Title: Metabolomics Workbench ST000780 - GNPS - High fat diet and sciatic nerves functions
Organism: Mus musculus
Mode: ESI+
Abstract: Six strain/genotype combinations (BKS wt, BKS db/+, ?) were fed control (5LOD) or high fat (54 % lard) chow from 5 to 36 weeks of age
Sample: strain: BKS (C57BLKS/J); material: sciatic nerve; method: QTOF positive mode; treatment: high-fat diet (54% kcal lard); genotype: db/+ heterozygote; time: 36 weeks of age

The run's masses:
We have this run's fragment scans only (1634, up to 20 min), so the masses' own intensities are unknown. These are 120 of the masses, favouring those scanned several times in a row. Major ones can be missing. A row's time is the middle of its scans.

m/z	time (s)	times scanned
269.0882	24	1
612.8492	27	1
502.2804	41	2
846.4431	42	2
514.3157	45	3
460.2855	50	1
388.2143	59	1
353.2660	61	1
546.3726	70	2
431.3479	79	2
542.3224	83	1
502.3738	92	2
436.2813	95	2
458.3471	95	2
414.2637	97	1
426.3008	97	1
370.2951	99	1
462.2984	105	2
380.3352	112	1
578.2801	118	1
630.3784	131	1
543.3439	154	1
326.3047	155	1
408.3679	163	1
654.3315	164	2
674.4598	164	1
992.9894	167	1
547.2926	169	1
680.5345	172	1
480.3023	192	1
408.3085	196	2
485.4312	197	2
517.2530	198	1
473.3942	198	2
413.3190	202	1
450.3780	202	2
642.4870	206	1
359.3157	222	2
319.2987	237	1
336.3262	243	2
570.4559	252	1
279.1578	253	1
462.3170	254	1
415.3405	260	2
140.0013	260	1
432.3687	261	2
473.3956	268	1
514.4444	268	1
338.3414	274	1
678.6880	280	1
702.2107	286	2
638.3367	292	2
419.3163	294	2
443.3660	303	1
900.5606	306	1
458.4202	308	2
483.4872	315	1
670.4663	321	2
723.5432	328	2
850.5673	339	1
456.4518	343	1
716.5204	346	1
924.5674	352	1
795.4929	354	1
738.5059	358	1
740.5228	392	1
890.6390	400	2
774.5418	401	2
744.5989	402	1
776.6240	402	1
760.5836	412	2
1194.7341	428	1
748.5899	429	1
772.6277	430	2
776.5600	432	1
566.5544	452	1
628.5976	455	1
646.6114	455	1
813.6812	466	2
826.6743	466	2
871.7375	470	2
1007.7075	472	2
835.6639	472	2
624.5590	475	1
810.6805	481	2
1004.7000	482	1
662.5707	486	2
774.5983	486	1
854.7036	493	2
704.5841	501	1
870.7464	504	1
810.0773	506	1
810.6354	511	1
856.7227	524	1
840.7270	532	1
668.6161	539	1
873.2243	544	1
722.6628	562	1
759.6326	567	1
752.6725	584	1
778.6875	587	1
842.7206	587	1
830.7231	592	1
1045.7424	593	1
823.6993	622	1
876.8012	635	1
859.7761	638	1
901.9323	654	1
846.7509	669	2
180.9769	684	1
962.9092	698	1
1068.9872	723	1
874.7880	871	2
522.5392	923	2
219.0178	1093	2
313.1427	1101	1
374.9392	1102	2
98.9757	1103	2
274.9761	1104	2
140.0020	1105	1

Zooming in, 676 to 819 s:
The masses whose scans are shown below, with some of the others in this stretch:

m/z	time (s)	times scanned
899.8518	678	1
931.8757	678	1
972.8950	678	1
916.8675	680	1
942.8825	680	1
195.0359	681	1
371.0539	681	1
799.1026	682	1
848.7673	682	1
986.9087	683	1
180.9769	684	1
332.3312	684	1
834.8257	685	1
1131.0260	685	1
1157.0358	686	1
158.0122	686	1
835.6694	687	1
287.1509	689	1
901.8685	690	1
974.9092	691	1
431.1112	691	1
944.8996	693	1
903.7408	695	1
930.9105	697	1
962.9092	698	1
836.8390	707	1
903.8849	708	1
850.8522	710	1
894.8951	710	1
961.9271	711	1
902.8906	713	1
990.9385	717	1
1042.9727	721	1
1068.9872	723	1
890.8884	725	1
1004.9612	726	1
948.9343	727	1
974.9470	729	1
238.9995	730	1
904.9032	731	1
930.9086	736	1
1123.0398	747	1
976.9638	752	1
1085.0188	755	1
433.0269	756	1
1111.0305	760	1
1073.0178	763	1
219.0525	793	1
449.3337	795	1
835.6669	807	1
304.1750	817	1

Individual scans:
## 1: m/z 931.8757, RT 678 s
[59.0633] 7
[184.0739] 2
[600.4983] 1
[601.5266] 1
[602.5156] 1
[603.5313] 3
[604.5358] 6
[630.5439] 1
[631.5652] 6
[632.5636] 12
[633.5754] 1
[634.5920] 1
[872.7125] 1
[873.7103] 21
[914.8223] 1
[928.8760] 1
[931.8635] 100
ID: Ion formula probably C59H115N2O5+. Another ion of the same compound would help confirm this.

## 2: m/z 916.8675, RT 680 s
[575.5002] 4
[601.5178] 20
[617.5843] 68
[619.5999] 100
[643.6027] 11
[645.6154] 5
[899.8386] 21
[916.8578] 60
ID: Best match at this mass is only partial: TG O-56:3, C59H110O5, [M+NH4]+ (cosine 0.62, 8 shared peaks). No confident formula.

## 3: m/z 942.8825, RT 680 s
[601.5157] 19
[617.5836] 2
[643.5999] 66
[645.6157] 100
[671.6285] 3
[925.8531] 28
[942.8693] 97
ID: Ion formula probably C61H116NO5+.
Peak assignments: m/z 643.5999 C43H79O3+; m/z 645.6157 C43H81O3+

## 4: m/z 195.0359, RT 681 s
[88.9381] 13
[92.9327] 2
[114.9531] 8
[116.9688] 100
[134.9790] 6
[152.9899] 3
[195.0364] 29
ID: Reads as inorganic or metal-containing ion. (p = 0.80)

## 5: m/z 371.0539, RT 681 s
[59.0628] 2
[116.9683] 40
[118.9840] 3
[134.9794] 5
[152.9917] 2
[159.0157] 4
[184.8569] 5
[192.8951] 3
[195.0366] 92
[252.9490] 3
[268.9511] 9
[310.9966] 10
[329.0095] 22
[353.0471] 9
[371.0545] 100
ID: Reads as metal adduct ion. (p = 0.78)

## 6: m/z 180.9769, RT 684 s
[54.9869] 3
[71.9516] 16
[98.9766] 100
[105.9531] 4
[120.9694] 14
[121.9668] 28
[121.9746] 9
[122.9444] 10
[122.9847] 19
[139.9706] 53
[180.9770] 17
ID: Reads as inorganic or metal-containing ion. (p = 0.80)

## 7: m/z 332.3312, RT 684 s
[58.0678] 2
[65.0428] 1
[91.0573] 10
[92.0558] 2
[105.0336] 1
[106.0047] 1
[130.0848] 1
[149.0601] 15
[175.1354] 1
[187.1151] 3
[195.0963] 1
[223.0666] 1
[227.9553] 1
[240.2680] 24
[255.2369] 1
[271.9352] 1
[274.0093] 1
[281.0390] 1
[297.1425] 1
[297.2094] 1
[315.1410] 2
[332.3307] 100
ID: Ion formula C23H42N+; adduct and structure open. A better scan would help confirm this.

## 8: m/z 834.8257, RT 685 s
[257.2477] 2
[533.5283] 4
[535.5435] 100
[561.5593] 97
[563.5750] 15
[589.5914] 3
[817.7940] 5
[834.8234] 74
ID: Ion formula probably C54H108NO4+. (p = 0.63). Class: Fatty Acyls.
Peak assignments: m/z 535.5435 C36H71O2+; m/z 561.5593 C38H73O2+; m/z 563.5750 C38H75O2+; m/z 834.8234 C54H108NO4+ (precursor)

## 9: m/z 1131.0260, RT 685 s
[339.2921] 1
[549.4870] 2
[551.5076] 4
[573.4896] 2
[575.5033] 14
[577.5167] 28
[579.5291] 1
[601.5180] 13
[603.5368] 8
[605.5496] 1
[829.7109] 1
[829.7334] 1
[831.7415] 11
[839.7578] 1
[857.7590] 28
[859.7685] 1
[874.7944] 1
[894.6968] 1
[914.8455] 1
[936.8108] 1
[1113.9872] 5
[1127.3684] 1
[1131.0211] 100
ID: Likely formula C71H132O8 ([M+NH4]+, ion C71H136NO8+).

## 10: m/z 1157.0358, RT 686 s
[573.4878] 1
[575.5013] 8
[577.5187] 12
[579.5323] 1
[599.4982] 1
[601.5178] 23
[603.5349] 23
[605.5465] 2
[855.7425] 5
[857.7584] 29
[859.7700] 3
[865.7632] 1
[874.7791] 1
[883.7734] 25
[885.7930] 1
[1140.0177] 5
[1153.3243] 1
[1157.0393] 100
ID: Likely formula C73H134O8 ([M+NH4]+, ion C73H138NO8+).

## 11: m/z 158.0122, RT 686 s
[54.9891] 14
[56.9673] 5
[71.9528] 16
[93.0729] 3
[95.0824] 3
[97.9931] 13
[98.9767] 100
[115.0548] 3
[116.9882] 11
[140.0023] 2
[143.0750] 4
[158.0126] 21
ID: Reads as inorganic or metal-containing ion. (p = 0.80)

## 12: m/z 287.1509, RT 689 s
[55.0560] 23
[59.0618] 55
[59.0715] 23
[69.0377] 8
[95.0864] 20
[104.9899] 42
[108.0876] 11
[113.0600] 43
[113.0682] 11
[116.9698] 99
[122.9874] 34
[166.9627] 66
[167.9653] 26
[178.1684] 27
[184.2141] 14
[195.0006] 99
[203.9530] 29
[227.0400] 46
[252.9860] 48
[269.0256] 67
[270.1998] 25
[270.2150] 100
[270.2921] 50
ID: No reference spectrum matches. No confident formula. Low-mass fragments fit 113.0600 C6H9O2+, 95.0864 C7H11+.

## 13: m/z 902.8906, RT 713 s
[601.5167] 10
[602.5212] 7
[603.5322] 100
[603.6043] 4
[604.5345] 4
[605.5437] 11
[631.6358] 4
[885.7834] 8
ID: Ion formula probably C59H116NO4+. Another ion of the same compound would help confirm this.

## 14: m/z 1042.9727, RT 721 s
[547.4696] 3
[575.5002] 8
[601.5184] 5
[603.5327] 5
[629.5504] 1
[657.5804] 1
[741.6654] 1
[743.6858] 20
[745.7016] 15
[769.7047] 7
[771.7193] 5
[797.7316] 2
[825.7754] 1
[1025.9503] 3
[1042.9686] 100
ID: Ion formula C67H128NO6+; adduct and structure open.

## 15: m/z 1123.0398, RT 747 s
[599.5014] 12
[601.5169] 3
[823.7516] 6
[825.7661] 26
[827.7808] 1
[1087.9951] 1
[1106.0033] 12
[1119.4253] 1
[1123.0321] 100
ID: Ion formula probably C73H136NO6+.
Peak assignments: m/z 823.7516 C55H99O4+; m/z 825.7661 C55H101O4+; m/z 1123.0321 C73H136NO6+ (precursor)

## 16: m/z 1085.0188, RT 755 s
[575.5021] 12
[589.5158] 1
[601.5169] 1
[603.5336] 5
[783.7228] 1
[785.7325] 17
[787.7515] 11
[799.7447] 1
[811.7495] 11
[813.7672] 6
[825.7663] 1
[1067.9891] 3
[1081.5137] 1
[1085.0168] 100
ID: Ion formula probably C70H134NO6+.

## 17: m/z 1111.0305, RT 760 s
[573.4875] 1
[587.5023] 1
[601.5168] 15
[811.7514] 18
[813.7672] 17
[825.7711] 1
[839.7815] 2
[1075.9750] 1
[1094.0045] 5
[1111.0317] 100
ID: Ion formula probably C72H136NO6+.
Peak assignments: m/z 811.7514 C54H99O4+; m/z 813.7672 C54H101O4+; m/z 825.7711 C55H101O4+; m/z 839.7815 C56H103O4+; m/z 1111.0317 C72H136NO6+ (precursor)

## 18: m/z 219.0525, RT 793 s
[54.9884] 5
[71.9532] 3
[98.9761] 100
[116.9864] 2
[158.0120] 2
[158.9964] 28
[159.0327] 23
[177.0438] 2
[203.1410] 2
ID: Reads as metal adduct ion. (p = 0.60)

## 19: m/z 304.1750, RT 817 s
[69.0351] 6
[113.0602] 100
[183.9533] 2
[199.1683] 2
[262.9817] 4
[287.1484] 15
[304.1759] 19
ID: Likely formula C14H22O6 ([M+NH4]+, ion C14H26NO6+). (p = 0.97).
Chance of each structure for C14H22O6 [M+NH4]+: C=C(C)C(=O)OCCOCCOCCOC(=O)C(=C)C (55%); none of these (45%)
Peak assignments: m/z 113.0602 C6H9O2+ (C8H17NO4 lost); m/z 287.1484 C14H23O6+ (NH3 lost); m/z 304.1759 C14H26NO6+ (precursor)

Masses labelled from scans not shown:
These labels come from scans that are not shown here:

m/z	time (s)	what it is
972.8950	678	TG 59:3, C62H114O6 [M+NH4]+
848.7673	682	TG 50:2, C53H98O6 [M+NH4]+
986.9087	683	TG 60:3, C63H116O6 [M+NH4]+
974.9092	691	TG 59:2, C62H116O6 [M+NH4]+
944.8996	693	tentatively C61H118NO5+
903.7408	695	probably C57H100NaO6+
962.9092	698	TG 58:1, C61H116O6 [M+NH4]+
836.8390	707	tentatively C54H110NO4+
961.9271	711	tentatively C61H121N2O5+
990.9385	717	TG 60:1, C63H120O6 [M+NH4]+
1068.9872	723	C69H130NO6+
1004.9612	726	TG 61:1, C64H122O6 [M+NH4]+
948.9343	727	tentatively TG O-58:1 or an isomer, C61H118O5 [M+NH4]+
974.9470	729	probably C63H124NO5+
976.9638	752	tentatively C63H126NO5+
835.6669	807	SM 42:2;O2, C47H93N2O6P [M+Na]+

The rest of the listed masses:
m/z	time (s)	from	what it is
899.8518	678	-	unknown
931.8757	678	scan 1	tentatively C59H115N2O5+
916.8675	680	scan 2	unknown
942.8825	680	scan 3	tentatively C61H116NO5+
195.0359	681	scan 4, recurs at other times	probably an inorganic or metal-containing ion (perhaps background, or a peak's tail)
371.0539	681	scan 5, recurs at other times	probably a metal adduct ion (perhaps background, or a peak's tail)
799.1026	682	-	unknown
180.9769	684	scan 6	probably an inorganic or metal-containing ion
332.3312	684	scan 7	probably C23H42N+
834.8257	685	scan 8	tentatively C54H108NO4+
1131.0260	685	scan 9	probably C71H132O8 [M+NH4]+
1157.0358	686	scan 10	probably C73H134O8 [M+NH4]+
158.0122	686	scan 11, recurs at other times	probably an inorganic or metal-containing ion (perhaps background, or a peak's tail)
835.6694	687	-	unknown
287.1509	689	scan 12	unknown
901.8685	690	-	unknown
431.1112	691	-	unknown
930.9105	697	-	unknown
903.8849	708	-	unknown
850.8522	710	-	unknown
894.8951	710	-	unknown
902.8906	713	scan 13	tentatively C59H116NO4+
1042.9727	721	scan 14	probably C67H128NO6+
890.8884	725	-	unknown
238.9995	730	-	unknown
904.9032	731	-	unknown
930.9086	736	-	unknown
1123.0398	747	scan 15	tentatively C73H136NO6+
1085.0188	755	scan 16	tentatively C70H134NO6+
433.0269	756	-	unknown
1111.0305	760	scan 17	tentatively C72H136NO6+
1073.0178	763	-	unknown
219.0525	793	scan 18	probably a metal adduct ion
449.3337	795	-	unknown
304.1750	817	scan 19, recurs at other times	probably C14H22O6 [M+NH4]+ (perhaps background, or a peak's tail)